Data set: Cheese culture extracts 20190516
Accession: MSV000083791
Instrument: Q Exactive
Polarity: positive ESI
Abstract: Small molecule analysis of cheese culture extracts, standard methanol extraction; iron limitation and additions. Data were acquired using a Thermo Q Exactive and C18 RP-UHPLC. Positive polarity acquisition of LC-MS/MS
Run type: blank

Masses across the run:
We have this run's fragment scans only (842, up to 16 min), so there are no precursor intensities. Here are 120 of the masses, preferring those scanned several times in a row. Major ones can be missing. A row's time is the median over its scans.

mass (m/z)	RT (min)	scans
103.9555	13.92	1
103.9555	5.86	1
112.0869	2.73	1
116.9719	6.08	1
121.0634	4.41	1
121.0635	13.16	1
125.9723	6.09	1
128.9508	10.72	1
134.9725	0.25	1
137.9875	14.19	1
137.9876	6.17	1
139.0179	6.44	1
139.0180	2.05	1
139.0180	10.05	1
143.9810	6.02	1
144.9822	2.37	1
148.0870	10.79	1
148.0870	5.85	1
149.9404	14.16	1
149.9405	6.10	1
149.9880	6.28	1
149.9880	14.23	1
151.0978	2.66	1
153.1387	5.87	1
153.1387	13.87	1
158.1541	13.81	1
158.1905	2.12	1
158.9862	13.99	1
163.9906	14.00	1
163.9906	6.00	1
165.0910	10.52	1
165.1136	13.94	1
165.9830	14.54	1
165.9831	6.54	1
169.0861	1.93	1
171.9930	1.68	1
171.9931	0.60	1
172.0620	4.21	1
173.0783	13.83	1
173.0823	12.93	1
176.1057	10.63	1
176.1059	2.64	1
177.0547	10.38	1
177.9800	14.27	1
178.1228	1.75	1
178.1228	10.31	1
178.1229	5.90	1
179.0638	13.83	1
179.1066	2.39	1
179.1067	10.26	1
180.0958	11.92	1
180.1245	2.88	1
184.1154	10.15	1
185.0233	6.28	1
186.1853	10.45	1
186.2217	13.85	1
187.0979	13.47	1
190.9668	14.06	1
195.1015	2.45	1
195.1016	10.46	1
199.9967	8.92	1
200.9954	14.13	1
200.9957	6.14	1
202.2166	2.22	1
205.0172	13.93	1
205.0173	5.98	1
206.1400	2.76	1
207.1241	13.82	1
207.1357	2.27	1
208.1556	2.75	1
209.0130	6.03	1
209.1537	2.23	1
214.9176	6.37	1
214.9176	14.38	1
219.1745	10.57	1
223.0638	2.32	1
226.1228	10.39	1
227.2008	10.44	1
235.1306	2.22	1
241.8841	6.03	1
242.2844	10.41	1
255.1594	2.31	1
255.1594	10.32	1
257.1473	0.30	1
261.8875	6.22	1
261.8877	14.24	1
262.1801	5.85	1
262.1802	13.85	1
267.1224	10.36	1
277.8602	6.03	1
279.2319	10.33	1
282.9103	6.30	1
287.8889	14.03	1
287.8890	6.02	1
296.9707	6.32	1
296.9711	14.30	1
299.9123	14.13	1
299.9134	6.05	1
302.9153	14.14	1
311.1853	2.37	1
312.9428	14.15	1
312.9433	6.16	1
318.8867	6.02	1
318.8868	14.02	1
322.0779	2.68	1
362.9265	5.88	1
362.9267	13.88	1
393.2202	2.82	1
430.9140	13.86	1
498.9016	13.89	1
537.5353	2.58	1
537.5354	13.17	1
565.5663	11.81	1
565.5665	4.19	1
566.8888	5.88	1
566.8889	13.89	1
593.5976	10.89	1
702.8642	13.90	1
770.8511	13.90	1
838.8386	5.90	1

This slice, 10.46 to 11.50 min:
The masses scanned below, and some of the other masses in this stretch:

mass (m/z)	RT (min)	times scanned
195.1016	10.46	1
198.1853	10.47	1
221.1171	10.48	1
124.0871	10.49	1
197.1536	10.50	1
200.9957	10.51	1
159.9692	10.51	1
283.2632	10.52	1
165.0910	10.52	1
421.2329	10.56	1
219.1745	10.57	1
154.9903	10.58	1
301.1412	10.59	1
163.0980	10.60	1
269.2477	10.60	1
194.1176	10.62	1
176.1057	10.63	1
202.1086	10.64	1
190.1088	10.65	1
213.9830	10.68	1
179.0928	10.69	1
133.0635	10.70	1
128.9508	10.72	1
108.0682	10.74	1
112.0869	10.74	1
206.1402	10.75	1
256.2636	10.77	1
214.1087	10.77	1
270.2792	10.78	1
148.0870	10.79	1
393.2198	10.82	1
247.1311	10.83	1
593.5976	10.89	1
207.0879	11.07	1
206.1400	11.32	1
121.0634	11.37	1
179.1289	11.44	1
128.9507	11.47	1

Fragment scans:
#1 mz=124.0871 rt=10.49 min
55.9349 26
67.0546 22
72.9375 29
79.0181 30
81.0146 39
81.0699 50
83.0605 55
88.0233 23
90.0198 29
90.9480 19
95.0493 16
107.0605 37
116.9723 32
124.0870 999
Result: Composition C6H10N3+; not identified further.

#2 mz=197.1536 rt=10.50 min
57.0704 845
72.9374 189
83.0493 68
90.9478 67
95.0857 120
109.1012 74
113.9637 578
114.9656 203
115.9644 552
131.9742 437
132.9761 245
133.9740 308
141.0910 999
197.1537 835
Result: Composition C12H21O2+; not identified further. A better scan would help confirm this.

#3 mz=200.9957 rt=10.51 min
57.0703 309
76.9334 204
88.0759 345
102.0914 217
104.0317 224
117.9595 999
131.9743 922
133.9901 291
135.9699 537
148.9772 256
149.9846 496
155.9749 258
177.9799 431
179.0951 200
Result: Reads as inorganic or metal-containing ion. Confidence 0.65.

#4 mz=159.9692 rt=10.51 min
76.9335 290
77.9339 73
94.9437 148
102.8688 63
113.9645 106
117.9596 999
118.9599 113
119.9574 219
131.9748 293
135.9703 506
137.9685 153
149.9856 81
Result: Reads as inorganic or metal-containing ion. Confidence 0.80.

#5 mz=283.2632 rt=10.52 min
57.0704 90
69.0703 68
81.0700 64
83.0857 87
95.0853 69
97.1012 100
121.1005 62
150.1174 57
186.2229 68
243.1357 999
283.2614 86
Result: C18H35O2+; most likely C18H34O2 as [M+H]+. No structure assigned. Much of the strong signal is not assigned to this ion.

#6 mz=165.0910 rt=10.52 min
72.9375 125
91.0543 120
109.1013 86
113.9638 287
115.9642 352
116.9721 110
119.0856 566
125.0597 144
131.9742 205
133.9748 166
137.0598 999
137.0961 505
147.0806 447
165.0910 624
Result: C10H13O2+; most likely C10H12O2 as [M+H]+. No structure assigned. Confidence 0.79.
Candidates for C10H12O2 [M+H]+, with the chance of each:
  0.13 Thymoquinone, CC1=CC(=O)C(C(C)C)=CC1=O
  0.09 3-methyl-6-propan-2-ylcyclohexa-3,5-diene-1,2-dione, CC1=CC=C(C(C)C)C(=O)C1=O
  0.07 2-methyl-6-propan-2-ylcyclohexa-2,5-diene-1,4-dione, CC1=CC(=O)C=C(C(C)C)C1=O
  0.05 2-ethylidene-4-propan-2-ylcyclopent-4-ene-1,3-dione, CC=C1C(=O)C=C(C(C)C)C1=O
  0.04 2,6-dimethyl-2,3-dihydro-1-benzofuran-4-ol, Cc1cc(O)c2c(c1)OC(C)C2
  0.62 none of these
Fragment ions:
  91.0543 C7H7+ (C3H6O2 lost)
  109.1013 C8H13+ (C2O2 lost)
  119.0856 C9H11+ (CH2O2 lost)
  125.0597 C7H9O2+ (C3H4 lost)
  137.0598 C8H9O2+ (C2H4 lost)
  137.0961 C9H13O+ (CO lost)
  147.0806 C10H11O+ (H2O lost)
  165.0910 C10H13O2+ (precursor)

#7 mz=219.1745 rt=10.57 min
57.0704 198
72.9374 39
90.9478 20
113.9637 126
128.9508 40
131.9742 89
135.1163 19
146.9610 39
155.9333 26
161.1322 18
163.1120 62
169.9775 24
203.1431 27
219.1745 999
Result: C15H23O+; most likely C15H22O as [M+H]+. No structure assigned.

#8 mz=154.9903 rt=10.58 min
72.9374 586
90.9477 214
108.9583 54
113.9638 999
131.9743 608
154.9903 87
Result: Reads as inorganic or metal-containing ion. Confidence 0.80.

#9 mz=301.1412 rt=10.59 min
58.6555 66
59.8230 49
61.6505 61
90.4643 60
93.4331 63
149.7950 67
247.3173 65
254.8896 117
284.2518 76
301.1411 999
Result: Composition C16H22NaO4+; not identified further. Another ion of the same compound would help confirm this.

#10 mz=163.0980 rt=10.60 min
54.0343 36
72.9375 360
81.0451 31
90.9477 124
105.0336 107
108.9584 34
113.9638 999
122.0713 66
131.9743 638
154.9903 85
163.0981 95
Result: Tentative composition C8H11N4+. A better scan would help confirm this. Much of the strong signal is not assigned to this ion.

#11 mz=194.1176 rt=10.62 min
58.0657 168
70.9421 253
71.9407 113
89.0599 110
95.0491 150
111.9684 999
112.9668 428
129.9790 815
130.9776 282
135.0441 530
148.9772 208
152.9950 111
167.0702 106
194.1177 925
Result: C11H16NO2+; most likely C11H16NO2 as [M]+. No structure assigned. Much of the strong signal is not assigned to this ion.

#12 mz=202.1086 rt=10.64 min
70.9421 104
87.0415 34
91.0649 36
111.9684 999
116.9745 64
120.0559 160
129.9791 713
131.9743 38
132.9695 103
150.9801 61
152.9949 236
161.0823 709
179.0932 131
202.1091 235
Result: Tentative composition C10H12N5+. Another ion of the same compound would help confirm this. Much of the strong signal is not assigned to this ion.

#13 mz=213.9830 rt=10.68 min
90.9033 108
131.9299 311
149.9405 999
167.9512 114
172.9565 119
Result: Reads as inorganic or metal-containing ion. Confidence 0.80.

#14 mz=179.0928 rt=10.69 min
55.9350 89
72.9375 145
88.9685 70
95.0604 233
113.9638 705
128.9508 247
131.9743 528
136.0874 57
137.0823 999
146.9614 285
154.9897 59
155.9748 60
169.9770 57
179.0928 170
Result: Tentative composition C8H11N4O+. A better scan would help confirm this. Much of the strong signal is not assigned to this ion.

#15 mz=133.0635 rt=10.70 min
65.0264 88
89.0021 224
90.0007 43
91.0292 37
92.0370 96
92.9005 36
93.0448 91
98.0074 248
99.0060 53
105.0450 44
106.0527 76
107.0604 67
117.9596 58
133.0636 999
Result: Losses from the precursor: HCN to 106.0527. Fragments with one fitting formula: 105.0450 C6H5N2+, 93.0448 C5H5N2+, 91.0292 C5H3N2+.

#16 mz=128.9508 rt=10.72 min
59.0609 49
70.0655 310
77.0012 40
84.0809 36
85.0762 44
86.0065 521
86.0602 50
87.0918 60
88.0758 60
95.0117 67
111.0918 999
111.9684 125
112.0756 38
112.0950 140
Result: No confident match or formula.

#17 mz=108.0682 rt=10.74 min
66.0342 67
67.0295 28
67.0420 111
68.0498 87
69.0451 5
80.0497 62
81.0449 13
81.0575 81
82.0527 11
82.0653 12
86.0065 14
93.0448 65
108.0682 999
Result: Losses from the precursor: HCN to 81.0575. Fragments with one fitting formula: 93.0448 C5H5N2+, 81.0449 C4H5N2+, 80.0497 C5H6N+, 68.0498 C4H6N+, 67.0295 C3H3N2+, 66.0342 C4H4N+.

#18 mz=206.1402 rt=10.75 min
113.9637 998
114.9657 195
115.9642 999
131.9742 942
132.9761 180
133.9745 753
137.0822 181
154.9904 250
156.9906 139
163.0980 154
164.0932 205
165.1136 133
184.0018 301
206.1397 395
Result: Composition C10H16N5+; not identified further. Another ion of the same compound would help confirm this. Much of the strong signal is not assigned to this ion.

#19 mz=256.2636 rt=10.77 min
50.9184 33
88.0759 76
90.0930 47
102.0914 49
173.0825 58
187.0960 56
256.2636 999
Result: C16H34NO+; most likely C16H33NO as [M+H]+. No structure assigned.

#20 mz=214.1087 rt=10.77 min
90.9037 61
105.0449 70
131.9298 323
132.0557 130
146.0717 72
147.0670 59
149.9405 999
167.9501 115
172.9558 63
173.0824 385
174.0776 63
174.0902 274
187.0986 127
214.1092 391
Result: Tentative composition C11H12N5+. This spectrum alone may not be enough to confirm it. Much of the strong signal is not assigned to this ion.

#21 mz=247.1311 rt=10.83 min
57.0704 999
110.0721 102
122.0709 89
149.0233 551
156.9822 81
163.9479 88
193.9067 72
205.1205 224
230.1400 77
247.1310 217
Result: Tentative composition C13H20NaO3+. Confidence 0.70.
Fragment ions:
  57.0704 C4H9+
  205.1205 C11H18NaO2+ (C2H2O lost)
  247.1310 C13H20NaO3+ (precursor)

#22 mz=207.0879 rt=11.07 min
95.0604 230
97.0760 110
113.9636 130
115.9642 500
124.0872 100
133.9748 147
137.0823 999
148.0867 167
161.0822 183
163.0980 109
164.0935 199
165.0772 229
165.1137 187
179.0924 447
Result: Tentative composition C9H11N4O2+. This spectrum alone may not be enough to confirm it. Confidence 0.67.
Fragment ions:
  95.0604 C5H7N2+
  97.0760 C5H9N2+
  124.0872 C6H10N3+ (C3HNO2 lost)
  137.0823 C6H9N4+ (C3H2O2 lost)
  148.0867 C8H10N3+ (CHNO2 lost)
  161.0822 C8H9N4+ (CH2O2 lost)
  163.0980 C8H11N4+ (CO2 lost)
  165.0772 C7H9N4O+ (C2H2O lost)
  179.0924 C8H11N4O+ (CO lost)

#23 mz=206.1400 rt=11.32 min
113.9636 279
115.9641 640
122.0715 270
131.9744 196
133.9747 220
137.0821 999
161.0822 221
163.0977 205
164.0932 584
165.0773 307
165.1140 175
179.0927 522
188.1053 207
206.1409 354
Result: Tentative composition C10H16N5+. A better scan would help confirm this. Confidence 0.79.
Fragment ions:
  122.0715 C6H8N3+ (C4H8N2 lost)
  137.0821 C6H9N4+ (C4H7N lost)
  161.0822 C8H9N4+ (C2H7N lost)
  163.0977 C8H11N4+ (C2H5N lost)
  164.0932 C7H10N5+ (C3H6 lost)
  165.1140 C8H13N4+ (C2H3N lost)
  188.1053 C10H12N4+•
  206.1409 C10H16N5+ (precursor)

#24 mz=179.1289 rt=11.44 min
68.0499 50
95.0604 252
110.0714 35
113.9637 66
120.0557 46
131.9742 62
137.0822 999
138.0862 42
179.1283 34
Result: C9H15N4+; most likely C9H14N4 as [M+H]+. No structure assigned. Confidence 0.74.
Fragment ions:
  68.0499 C4H6N+
  95.0604 C5H7N2+ (C4H8N2 lost)
  120.0557 C6H6N3+ (C3H9N lost)
  137.0822 C6H9N4+ (C3H6 lost)
  179.1283 C9H15N4+ (precursor)

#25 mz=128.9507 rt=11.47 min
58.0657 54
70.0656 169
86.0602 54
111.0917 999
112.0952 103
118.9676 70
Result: Unknown.

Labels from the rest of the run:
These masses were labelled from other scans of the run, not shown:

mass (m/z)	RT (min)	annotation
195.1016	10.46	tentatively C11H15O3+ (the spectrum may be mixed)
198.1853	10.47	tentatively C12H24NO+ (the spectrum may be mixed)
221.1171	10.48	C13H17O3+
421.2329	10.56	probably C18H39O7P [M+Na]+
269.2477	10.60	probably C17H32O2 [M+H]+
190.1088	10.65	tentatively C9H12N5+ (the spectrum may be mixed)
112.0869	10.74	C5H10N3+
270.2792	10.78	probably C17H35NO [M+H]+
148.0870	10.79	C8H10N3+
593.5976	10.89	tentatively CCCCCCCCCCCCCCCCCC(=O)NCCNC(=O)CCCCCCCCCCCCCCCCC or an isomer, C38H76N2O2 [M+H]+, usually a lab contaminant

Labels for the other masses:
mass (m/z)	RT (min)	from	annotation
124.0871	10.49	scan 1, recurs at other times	probably C6H10N3+ (perhaps background, or a peak's tail)
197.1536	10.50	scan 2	probably C12H21O2+
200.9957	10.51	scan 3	probably an inorganic or metal-containing ion
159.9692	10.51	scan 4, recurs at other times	probably an inorganic or metal-containing ion (perhaps background, or a peak's tail)
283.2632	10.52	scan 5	probably C18H34O2 [M+H]+ (the spectrum may be mixed)
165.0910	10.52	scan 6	probably C10H12O2 [M+H]+
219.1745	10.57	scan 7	probably C15H22O [M+H]+
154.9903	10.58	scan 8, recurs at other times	probably an inorganic or metal-containing ion (perhaps background, or a peak's tail)
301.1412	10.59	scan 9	probably C16H22NaO4+
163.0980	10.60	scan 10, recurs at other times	tentatively C8H11N4+ (the spectrum may be mixed) (perhaps background, or a peak's tail)
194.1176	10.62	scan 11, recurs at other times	probably C11H16NO2 [M]+ (the spectrum may be mixed) (perhaps background, or a peak's tail)
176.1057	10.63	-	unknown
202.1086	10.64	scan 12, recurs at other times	tentatively C10H12N5+ (the spectrum may be mixed) (perhaps background, or a peak's tail)
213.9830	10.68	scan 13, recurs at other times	probably an inorganic or metal-containing ion (perhaps background, or a peak's tail)
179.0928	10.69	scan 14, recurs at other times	tentatively C8H11N4O+ (the spectrum may be mixed) (perhaps background, or a peak's tail)
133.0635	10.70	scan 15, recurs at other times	unknown (perhaps background, or a peak's tail)
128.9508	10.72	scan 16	unknown
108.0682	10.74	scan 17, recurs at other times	unknown (perhaps background, or a peak's tail)
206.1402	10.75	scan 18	probably C10H16N5+ (the spectrum may be mixed)
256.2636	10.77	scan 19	probably C16H33NO [M+H]+
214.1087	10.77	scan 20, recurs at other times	tentatively C11H12N5+ (the spectrum may be mixed) (perhaps background, or a peak's tail)
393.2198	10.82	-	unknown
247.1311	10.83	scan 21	tentatively C13H20NaO3+
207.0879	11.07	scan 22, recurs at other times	tentatively C9H11N4O2+ (perhaps background, or a peak's tail)
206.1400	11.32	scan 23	tentatively C10H16N5+
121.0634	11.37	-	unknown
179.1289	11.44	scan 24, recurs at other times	probably C9H14N4 [M+H]+ (perhaps background, or a peak's tail)
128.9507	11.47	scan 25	unknown